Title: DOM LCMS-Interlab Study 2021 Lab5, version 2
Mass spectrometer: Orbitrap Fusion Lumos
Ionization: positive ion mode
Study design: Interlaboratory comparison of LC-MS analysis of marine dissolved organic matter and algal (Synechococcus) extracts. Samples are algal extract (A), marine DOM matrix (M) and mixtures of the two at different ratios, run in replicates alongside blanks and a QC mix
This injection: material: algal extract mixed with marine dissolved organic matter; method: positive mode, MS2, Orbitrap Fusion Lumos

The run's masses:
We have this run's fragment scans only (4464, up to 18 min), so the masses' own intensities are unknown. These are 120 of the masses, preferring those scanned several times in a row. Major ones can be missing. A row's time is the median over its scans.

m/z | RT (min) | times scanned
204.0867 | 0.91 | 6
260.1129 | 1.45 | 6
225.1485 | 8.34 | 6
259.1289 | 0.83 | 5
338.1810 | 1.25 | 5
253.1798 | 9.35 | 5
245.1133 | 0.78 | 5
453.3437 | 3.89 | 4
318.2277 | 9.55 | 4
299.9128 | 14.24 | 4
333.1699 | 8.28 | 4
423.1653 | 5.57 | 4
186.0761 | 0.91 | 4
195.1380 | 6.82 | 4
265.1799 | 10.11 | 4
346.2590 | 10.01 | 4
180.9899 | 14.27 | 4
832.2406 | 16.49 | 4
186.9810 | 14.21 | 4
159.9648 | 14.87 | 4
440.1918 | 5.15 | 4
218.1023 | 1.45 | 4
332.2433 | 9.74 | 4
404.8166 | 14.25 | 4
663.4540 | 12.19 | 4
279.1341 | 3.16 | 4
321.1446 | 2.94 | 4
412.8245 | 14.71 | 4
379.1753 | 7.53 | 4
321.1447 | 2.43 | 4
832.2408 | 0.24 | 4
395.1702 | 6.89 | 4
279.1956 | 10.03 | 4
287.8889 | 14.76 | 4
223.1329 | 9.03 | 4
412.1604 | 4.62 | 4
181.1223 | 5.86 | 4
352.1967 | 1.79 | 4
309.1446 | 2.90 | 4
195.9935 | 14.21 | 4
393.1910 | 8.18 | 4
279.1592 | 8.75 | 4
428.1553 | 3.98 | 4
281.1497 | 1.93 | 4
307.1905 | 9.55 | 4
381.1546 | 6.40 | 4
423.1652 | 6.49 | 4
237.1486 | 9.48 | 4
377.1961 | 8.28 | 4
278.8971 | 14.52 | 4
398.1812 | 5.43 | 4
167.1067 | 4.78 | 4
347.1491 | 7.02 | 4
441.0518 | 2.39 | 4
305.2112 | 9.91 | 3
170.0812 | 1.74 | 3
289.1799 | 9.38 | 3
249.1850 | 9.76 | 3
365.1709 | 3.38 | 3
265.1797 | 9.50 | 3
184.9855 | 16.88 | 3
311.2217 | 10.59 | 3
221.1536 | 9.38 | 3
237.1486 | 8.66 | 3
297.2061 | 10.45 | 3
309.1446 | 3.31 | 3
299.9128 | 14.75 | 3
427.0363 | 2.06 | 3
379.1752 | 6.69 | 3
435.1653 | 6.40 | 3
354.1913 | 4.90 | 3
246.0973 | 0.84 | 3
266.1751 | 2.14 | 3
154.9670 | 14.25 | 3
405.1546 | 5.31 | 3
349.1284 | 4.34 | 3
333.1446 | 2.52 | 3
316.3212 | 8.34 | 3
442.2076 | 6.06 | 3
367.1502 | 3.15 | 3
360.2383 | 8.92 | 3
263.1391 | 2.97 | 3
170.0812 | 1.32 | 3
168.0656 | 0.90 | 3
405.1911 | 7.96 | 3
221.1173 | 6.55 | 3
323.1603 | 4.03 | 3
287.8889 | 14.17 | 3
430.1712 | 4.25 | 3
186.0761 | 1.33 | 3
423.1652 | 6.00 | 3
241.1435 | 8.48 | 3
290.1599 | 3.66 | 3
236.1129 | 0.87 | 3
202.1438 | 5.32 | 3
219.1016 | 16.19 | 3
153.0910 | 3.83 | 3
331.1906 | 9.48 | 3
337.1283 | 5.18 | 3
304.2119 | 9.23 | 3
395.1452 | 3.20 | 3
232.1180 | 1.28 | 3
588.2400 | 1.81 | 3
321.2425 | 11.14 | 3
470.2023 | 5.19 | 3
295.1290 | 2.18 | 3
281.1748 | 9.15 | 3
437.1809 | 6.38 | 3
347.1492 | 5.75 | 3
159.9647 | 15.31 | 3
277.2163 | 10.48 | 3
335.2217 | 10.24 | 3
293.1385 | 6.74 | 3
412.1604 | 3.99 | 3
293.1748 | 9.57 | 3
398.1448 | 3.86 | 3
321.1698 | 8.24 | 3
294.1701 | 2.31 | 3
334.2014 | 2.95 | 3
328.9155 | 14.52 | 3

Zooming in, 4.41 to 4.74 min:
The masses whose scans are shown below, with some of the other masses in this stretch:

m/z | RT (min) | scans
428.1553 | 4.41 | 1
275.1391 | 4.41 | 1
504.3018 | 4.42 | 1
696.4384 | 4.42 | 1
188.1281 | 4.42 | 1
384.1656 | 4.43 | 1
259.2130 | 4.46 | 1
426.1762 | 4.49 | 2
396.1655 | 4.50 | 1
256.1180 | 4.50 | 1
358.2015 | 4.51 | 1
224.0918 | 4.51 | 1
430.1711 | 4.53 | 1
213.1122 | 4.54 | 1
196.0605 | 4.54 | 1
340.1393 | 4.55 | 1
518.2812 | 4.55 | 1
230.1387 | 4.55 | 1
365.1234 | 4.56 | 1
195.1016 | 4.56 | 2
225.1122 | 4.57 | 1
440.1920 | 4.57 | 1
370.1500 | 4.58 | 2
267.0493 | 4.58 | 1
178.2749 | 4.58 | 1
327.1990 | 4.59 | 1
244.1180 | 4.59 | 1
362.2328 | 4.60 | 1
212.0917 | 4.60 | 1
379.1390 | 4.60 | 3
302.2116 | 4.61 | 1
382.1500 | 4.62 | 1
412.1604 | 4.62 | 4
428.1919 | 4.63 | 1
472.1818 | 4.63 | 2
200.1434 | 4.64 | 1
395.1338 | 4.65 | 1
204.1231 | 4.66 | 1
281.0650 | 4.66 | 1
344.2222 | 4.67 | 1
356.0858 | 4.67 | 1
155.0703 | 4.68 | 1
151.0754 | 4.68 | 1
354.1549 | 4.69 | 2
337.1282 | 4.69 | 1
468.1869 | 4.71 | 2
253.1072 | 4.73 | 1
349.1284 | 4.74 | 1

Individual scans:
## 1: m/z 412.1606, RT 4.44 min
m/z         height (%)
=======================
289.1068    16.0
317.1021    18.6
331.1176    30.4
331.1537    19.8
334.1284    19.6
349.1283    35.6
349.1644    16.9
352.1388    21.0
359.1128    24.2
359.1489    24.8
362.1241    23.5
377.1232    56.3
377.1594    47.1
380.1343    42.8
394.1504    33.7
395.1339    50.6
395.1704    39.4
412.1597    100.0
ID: Ion formula probably C19H26NO9+.
Fragment ions:
- m/z 289.1068 C16H17O5+ loss of C3H9NO4
- m/z 317.1021 C17H17O6+
- m/z 331.1176 C18H19O6+
- m/z 334.1284 C17H20NO6+ loss of C2H6O3
- m/z 349.1283 C18H21O7+ loss of CH5NO2
- m/z 352.1388 C17H22NO7+ loss of C2H4O2
- m/z 359.1128 C19H19O7+ loss of 2 H2O + NH3
- m/z 377.1232 C19H21O8+ loss of H2O + NH3
- m/z 380.1343 C18H22NO8+ loss of CH4O
- m/z 395.1339 C19H23O9+ loss of NH3
- m/z 412.1597 C19H26NO9+ precursor

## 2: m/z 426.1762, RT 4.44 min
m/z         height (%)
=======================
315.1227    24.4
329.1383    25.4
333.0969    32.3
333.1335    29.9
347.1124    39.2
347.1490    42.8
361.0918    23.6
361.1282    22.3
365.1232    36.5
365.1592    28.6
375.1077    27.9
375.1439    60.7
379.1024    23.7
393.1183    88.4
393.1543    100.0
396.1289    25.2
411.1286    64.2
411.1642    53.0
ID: Ion formula probably C20H28NO9+.

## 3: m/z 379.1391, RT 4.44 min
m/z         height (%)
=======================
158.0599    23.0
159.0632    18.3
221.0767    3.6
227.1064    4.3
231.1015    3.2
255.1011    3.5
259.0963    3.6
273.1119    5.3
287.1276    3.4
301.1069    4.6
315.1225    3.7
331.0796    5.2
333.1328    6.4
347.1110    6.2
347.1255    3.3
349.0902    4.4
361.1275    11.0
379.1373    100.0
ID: The ion is C19H23O8+. A better scan would help confirm this.
Fragment ions:
- m/z 227.1064 C15H15O2+ loss of C4H8O6
- m/z 231.1015 C14H15O3+ loss of C5H8O5
- m/z 255.1011 C16H15O3+ loss of C3H8O5
- m/z 259.0963 C15H15O4+ loss of C4H8O4
- m/z 273.1119 C16H17O4+ loss of C3H6O4
- m/z 287.1276 C17H19O4+ loss of C2H4O4
- m/z 301.1069 C17H17O5+ loss of C2H6O3
- m/z 315.1225 C18H19O5+ loss of CH2O2 + H2O
- m/z 333.1328 C18H21O6+ loss of CH2O2
- m/z 347.1110 C18H19O7+ loss of CH4O
- m/z 349.0902 C17H17O8+ loss of C2H6
- m/z 361.1275 C19H21O7+ loss of H2O
- m/z 379.1373 C19H23O8+ precursor

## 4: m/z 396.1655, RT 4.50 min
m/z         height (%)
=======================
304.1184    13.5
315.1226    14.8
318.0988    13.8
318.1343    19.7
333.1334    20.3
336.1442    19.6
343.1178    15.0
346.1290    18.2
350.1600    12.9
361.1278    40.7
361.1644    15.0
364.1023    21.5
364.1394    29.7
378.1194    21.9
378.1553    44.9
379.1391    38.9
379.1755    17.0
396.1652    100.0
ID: The ion is C19H26NO8+.
Fragment ions:
- m/z 304.1184 C16H18NO5+ loss of C3H8O3
- m/z 315.1226 C18H19O5+
- m/z 333.1334 C18H21O6+ loss of CH5NO2
- m/z 336.1442 C17H22NO6+ loss of C2H4O2
- m/z 343.1178 C19H19O6+ loss of 2 H2O + NH3
- m/z 350.1600 C18H24NO6+ loss of CH2O2
- m/z 361.1278 C19H21O7+ loss of H2O + NH3
- m/z 364.1394 C18H22NO7+ loss of CH4O
- m/z 378.1553 C19H24NO7+ loss of H2O
- m/z 379.1391 C19H23O8+ loss of NH3
- m/z 396.1652 C19H26NO8+ precursor

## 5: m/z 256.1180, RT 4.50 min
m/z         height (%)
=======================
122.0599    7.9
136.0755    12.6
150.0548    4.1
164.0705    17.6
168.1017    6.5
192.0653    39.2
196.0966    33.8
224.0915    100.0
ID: The ion is C12H18NO5+.
Fragment ions:
- m/z 122.0599 C7H8NO+ loss of C5H10O4
- m/z 136.0755 C8H10NO+ loss of C4H8O4
- m/z 150.0548 C8H8NO2+ loss of C4H10O3
- m/z 164.0705 C9H10NO2+ loss of C3H8O3
- m/z 168.1017 C9H14NO2+ loss of C3H4O3
- m/z 192.0653 C10H10NO3+
- m/z 196.0966 C10H14NO3+ loss of C2H4O2
- m/z 224.0915 C11H14NO4+ loss of CH4O

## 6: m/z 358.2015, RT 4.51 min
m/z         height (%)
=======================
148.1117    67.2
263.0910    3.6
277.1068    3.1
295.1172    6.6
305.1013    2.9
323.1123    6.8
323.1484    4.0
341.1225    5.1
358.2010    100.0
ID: Low-mass fragments fit 148.1117 C10H14N+. Ranked ion formulas (unconfirmed): C21H28NO4+ 0.29.

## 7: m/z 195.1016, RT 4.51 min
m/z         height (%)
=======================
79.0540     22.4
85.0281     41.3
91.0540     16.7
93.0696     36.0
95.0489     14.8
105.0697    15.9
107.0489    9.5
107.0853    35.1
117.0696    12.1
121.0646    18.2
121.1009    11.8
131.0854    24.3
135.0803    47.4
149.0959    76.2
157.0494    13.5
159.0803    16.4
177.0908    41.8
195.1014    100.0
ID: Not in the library, but it fragments like Dihydroactinidiolide (CC1(C)CCCC2(C)OC(=O)C=C12) offset by +13.9793 = +O -H2. Ion C11H15O3+, neutral C11H14O3. The link is tentative.
Fragment ions:
- m/z 79.0540 C6H7+ loss of C5H8O3
- m/z 91.0540 C7H7+ loss of C4H8O3
- m/z 93.0696 C7H9+ loss of C4H6O3
- m/z 95.0489 C6H7O+ loss of C5H8O2
- m/z 105.0697 C8H9+ loss of C3H6O3
- m/z 107.0489 C7H7O+ loss of C4H8O2
- m/z 107.0853 C8H11+ loss of C3H4O3
- m/z 117.0696 C9H9+ loss of C2H6O3
- m/z 121.0646 C8H9O+ loss of C3H6O2
- m/z 121.1009 C9H13+ loss of C2H2O3
- m/z 135.0803 C9H11O+ loss of C2H4O2
- m/z 149.0959 C10H13O+ loss of CH2O2
- m/z 159.0803 C11H11O+ loss of 2 H2O
- m/z 177.0908 C11H13O2+ loss of H2O
- m/z 195.1014 C11H15O3+ precursor

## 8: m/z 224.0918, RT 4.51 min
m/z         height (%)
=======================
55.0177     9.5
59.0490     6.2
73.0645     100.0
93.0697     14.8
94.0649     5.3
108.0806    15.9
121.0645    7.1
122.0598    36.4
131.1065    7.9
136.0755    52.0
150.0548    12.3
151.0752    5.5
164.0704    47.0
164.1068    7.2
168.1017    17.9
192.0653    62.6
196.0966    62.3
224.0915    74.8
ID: The ion is C11H14NO4+.
Fragment ions:
- m/z 55.0177 C3H3O+ loss of C8H11NO3
- m/z 59.0490 C3H7O+ loss of C8H7NO3
- m/z 73.0645 C4H9O+ loss of C7H5NO3
- m/z 93.0697 C7H9+ loss of C4H5NO4
- m/z 94.0649 C6H8N+ loss of C5H6O4
- m/z 108.0806 C7H10N+ loss of C4H4O4
- m/z 121.0645 C8H9O+ loss of C3H5NO3
- m/z 122.0598 C7H8NO+ loss of C4H6O3
- m/z 136.0755 C8H10NO+ loss of C3H4O3
- m/z 150.0548 C8H8NO2+ loss of C3H6O2
- m/z 151.0752 C9H11O2+ loss of C2H3NO2
- m/z 164.0704 C9H10NO2+ loss of C2H4O2
- m/z 168.1017 C9H14NO2+ loss of C2O2
- m/z 192.0653 C10H10NO3+ loss of CH4O
- m/z 196.0966 C10H14NO3+ loss of CO
- m/z 224.0915 C11H14NO4+ precursor

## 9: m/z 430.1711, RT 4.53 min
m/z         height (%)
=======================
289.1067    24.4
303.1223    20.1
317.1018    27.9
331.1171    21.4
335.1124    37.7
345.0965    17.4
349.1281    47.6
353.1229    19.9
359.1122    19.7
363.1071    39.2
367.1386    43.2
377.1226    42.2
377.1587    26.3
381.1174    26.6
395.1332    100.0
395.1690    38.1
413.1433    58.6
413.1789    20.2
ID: Likely formula C19H24O10 ([M+NH4]+, ion C19H28NO10+).
Fragment ions:
- m/z 289.1067 C16H17O5+
- m/z 303.1223 C17H19O5+
- m/z 317.1018 C17H17O6+
- m/z 331.1171 C18H19O6+
- m/z 335.1124 C17H19O7+
- m/z 345.0965 C18H17O7+
- m/z 349.1281 C18H21O7+
- m/z 353.1229 C17H21O8+ loss of C2H7NO2
- m/z 359.1122 C19H19O7+
- m/z 363.1071 C18H19O8+
- m/z 367.1386 C18H23O8+ loss of CH5NO2
- m/z 377.1226 C19H21O8+ loss of 2 H2O + NH3
- m/z 381.1174 C18H21O9+
- m/z 395.1332 C19H23O9+ loss of H2O + NH3
- m/z 413.1433 C19H25O10+ loss of NH3

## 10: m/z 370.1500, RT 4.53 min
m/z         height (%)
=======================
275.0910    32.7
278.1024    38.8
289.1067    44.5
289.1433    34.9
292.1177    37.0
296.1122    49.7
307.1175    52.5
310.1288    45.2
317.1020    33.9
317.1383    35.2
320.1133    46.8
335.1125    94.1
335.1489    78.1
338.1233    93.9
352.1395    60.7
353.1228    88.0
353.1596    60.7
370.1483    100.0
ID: The ion is C17H24NO8+. A better scan would help confirm this.
Fragment ions:
- m/z 275.0910 C15H15O5+
- m/z 278.1024 C14H16NO5+ loss of C3H8O3
- m/z 289.1067 C16H17O5+
- m/z 292.1177 C15H18NO5+ loss of C2H6O3
- m/z 296.1122 C14H18NO6+ loss of C3H6O2
- m/z 307.1175 C16H19O6+ loss of CH5NO2
- m/z 310.1288 C15H20NO6+ loss of C2H4O2
- m/z 317.1020 C17H17O6+ loss of 2 H2O + NH3
- m/z 320.1133 C16H18NO6+
- m/z 335.1125 C17H19O7+ loss of H2O + NH3
- m/z 338.1233 C16H20NO7+ loss of CH4O
- m/z 352.1395 C17H22NO7+ loss of H2O
- m/z 353.1228 C17H21O8+ loss of NH3
- m/z 370.1483 C17H24NO8+ precursor

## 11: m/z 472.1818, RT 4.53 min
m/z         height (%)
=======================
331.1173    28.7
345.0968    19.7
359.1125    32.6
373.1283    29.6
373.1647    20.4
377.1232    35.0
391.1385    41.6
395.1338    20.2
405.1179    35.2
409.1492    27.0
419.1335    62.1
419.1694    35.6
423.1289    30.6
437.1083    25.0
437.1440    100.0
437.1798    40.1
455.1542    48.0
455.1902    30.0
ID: Likely formula C21H26O11 ([M+NH4]+, ion C21H30NO11+).
Fragment ions:
- m/z 331.1173 C18H19O6+
- m/z 345.0968 C18H17O7+
- m/z 359.1125 C19H19O7+
- m/z 373.1283 C20H21O7+
- m/z 377.1232 C19H21O8+
- m/z 391.1385 C20H23O8+
- m/z 395.1338 C19H23O9+ loss of C2H7NO2
- m/z 405.1179 C20H21O9+
- m/z 409.1492 C20H25O9+ loss of CH5NO2
- m/z 419.1335 C21H23O9+ loss of 2 H2O + NH3
- m/z 423.1289 C20H23O10+
- m/z 437.1440 C21H25O10+ loss of H2O + NH3
- m/z 455.1542 C21H27O11+ loss of NH3

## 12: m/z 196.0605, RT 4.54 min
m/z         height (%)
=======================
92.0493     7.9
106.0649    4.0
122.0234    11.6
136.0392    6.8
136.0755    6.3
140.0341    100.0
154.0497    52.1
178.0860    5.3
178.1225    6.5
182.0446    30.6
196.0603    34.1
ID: Likely formula C9H9NO4 ([M+H]+, ion C9H10NO4+). Likely class: Pyridines and derivatives.
Structure candidates for C9H9NO4 [M+H]+, most likely first:
- COC(=O)c1cccc(C(=O)OC)n1: 20%
- other: 80%
Fragment ions:
- m/z 92.0493 C6H6N+ loss of C3H4O4
- m/z 106.0649 C7H8N+ loss of C2H2O4
- m/z 122.0234 C6H4NO2+ loss of C3H6O2
- m/z 136.0392 C7H6NO2+ loss of C2H4O2
- m/z 140.0341 C6H6NO3+ loss of C3H4O
- m/z 154.0497 C7H8NO3+ loss of C2H2O
- m/z 182.0446 C8H8NO4+ loss of CH2
- m/z 196.0603 C9H10NO4+ precursor

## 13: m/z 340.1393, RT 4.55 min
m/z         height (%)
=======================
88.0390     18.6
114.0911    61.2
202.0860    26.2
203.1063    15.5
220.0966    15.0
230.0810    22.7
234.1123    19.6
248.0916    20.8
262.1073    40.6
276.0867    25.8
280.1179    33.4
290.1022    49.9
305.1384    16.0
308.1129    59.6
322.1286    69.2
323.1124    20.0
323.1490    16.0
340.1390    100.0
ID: Likely formula C16H21NO7 ([M+H]+, ion C16H22NO7+).
Fragment ions:
- m/z 88.0390 C3H6NO2+
- m/z 114.0911 C6H12NO+
- m/z 202.0860 C12H12NO2+ loss of C4H10O5
- m/z 203.1063 C13H15O2+ loss of C3H7NO5
- m/z 220.0966 C12H14NO3+ loss of C4H8O4
- m/z 230.0810 C13H12NO3+
- m/z 234.1123 C13H16NO3+ loss of C3H6O4
- m/z 248.0916 C13H14NO4+ loss of C3H8O3
- m/z 262.1073 C14H16NO4+ loss of C2H6O3
- m/z 276.0867 C14H14NO5+
- m/z 280.1179 C14H18NO5+ loss of C2H4O2
- m/z 290.1022 C15H16NO5+
- m/z 308.1129 C15H18NO6+ loss of CH4O
- m/z 322.1286 C16H20NO6+ loss of H2O
- m/z 323.1124 C16H19O7+ loss of NH3
- m/z 340.1390 C16H22NO7+ precursor

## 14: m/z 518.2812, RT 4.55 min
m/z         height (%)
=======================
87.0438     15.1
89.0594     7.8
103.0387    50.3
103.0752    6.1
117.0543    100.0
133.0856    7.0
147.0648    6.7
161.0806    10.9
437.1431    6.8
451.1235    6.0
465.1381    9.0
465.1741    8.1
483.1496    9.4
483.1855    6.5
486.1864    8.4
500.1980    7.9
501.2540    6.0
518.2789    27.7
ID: [M+NH4]+ of C21H40O13; a weak lead is COC(=O)COCCOCCOCCOCCOCCOCCOCCOCCOCC(=O)O or something close to it. Likely class: Carboxylic acids and derivatives.
Structure candidates for C21H40O13 [M+NH4]+, most likely first:
- COC(=O)COCCOCCOCCOCCOCCOCCOCCOCCOCC(=O)O: 35%
- other: 65%
Fragment ions:
- m/z 87.0438 C4H7O2+
- m/z 89.0594 C4H9O2+
- m/z 103.0387 C4H7O3+
- m/z 103.0752 C5H11O2+
- m/z 117.0543 C5H9O3+
- m/z 133.0856 C6H13O3+
- m/z 147.0648 C6H11O4+
- m/z 161.0806 C7H13O4+
- m/z 501.2540 C21H41O13+ loss of NH3
- m/z 518.2789 C21H44NO13+ precursor

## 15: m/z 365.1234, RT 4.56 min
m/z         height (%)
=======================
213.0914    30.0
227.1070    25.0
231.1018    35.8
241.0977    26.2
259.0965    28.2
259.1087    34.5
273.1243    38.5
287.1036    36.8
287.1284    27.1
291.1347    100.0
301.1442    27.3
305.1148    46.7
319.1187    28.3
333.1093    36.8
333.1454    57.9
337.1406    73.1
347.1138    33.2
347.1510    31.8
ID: Ion formula probably C18H21O8+.

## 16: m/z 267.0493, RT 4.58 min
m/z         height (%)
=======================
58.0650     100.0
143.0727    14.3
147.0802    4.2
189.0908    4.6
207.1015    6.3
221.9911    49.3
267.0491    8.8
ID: [M+H]+ of C12H15BrN2; a weak lead is 5-Bromo-DMT, CN(C)CCc1c[nH]c2ccc(Br)cc12 or something close to it.
Structure candidates for C12H15BrN2 [M+H]+, most likely first:
- 5-Bromo-DMT, CN(C)CCc1c[nH]c2ccc(Br)cc12: 35%
- 2-(6-bromo-1H-indol-3-yl)-N,N-dimethylethanamine, CN(C)CCc1c[nH]c2cc(Br)ccc12: 5%
- other: 60%
Fragment ions:
- m/z 58.0650 C3H8N+
- m/z 143.0727 C10H9N+•
- m/z 221.9911 C10H9BrN+ loss of C2H7N
- m/z 267.0491 C12H16BrN2+ precursor

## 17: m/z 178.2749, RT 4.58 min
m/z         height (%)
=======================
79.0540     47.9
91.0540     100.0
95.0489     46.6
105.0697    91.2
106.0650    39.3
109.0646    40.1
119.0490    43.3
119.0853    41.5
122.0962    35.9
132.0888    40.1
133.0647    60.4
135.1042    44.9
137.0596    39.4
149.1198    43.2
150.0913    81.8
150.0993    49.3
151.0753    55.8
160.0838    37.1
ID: Unknown.

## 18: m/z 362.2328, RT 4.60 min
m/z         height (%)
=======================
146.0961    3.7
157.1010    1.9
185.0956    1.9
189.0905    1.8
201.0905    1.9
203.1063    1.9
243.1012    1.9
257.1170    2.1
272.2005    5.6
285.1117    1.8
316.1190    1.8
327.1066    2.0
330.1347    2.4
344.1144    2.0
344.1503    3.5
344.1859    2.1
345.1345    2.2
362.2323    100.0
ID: Likely formula C21H31NO4 ([M+H]+, ion C21H32NO4+).

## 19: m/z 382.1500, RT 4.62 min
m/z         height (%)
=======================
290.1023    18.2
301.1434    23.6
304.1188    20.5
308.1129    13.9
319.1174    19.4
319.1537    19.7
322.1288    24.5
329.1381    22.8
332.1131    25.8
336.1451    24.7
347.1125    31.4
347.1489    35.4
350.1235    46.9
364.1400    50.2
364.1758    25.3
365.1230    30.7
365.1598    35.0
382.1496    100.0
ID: The ion is C18H24NO8+.
Fragment ions:
- m/z 290.1023 C15H16NO5+ loss of C3H8O3
- m/z 308.1129 C15H18NO6+ loss of C3H6O2
- m/z 319.1174 C17H19O6+ loss of CH5NO2
- m/z 322.1288 C16H20NO6+ loss of C2H4O2
- m/z 332.1131 C17H18NO6+
- m/z 347.1125 C18H19O7+ loss of H2O + NH3
- m/z 350.1235 C17H20NO7+ loss of CH4O
- m/z 365.1230 C18H21O8+ loss of NH3
- m/z 382.1496 C18H24NO8+ precursor

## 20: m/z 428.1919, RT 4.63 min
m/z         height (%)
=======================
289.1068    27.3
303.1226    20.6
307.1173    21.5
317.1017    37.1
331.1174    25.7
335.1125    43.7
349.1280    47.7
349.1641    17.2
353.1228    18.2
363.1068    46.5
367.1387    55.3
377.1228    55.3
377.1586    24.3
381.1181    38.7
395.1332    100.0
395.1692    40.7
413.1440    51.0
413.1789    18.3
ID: Likely formula C20H26O9 ([M+NH4]+, ion C20H30NO9+).

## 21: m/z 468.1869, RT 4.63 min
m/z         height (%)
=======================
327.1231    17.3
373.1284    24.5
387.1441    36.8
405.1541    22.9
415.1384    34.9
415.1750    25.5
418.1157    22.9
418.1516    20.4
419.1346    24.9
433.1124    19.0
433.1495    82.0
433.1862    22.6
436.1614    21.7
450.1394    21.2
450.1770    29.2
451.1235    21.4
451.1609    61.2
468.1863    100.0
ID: The ion is C22H30NO10+.

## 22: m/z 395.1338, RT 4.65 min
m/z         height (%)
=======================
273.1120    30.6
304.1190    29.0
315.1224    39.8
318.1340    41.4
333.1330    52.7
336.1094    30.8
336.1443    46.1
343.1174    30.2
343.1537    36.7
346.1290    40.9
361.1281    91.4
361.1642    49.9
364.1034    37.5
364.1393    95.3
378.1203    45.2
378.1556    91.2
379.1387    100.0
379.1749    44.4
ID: The ion is C19H23O9+. A better scan would help confirm this.

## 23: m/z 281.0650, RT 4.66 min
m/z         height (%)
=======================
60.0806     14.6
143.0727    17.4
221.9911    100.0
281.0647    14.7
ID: Likely formula C13H18BrN2 ([M]+, ion C13H18BrN2+).
Structure candidates for C13H18BrN2 [M]+, most likely first:
- 2-(5-bromo-1H-indol-3-yl)ethyl-trimethylazanium, C[N+](C)(C)CCc1c[nH]c2ccc(Br)cc12: 16%
- C[N+](C)(C)CCc1c[nH]c2cc(Br)ccc12 (in silico): 5%
- other: 79%
Fragment ions:
- m/z 60.0806 C3H10N+
- m/z 143.0727 C10H9N+•
- m/z 221.9911 C10H9BrN+ loss of C3H9N
- m/z 281.0647 C13H18BrN2+ precursor

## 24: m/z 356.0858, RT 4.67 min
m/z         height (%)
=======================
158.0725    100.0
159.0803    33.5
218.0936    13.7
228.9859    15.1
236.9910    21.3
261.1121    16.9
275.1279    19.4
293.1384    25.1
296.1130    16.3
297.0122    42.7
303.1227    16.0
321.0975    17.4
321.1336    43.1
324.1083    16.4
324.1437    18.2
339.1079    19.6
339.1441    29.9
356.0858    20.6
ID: Reads as calcium adduct ion (CaC10H22NO10+).

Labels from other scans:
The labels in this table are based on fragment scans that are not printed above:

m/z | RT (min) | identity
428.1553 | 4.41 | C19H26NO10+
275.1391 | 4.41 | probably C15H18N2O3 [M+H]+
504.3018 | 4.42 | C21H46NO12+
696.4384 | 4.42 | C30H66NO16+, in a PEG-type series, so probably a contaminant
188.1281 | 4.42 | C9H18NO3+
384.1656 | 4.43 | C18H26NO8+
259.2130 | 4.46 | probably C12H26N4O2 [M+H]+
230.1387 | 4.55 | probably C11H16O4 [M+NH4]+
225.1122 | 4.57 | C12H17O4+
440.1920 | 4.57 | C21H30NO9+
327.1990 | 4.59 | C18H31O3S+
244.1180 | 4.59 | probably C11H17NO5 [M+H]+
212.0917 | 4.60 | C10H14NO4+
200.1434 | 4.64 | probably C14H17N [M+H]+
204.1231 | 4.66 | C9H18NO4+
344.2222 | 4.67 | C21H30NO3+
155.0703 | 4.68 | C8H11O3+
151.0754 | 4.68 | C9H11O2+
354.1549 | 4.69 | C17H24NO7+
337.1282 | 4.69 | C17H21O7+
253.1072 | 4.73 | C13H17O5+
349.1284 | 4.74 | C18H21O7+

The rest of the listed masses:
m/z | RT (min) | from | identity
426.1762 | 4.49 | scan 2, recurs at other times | tentatively C20H28NO9+ (perhaps background, or a peak's tail)
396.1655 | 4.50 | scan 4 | C19H26NO8+
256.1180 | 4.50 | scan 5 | C12H18NO5+
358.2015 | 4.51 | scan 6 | unknown
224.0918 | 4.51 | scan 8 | C11H14NO4+
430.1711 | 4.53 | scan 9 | probably C19H24O10 [M+NH4]+
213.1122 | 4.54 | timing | probably [M+H]+ of the molecule that gives 230.1387 (C11H16O4)
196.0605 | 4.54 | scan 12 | probably C9H9NO4 [M+H]+
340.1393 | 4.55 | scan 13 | probably C16H21NO7 [M+H]+
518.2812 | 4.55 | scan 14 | tentatively COC(=O)COCCOCCOCCOCCOCCOCCOCCOCCOCC(=O)O or an isomer, C21H40O13 [M+NH4]+, usually a lab contaminant
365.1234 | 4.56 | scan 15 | tentatively C18H21O8+
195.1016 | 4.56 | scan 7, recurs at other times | C11H15O3+ (perhaps background, or a peak's tail)
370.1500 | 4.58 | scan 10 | probably C17H24NO8+
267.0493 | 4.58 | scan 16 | tentatively 5-Bromo-DMT or an isomer, C12H15BrN2 [M+H]+
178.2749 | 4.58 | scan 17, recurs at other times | unknown (perhaps background, or a peak's tail)
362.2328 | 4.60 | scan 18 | probably C21H31NO4 [M+H]+
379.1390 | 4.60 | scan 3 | probably C19H23O8+
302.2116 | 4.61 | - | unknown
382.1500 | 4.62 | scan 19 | C18H24NO8+
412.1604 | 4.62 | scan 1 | tentatively C19H26NO9+
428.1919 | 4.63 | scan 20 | probably C20H26O9 [M+NH4]+
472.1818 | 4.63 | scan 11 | probably C21H26O11 [M+NH4]+
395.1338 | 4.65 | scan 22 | probably C19H23O9+
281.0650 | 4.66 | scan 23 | probably C13H18BrN2 [M]+
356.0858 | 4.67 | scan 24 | probably a calcium adduct ion
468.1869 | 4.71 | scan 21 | probably C22H30NO10+

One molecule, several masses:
- At 4.55 min, 2 masses probably come from one molecule, C11H16O4: 230.1387 [M+NH4]+ and 213.1122 [M+H]+.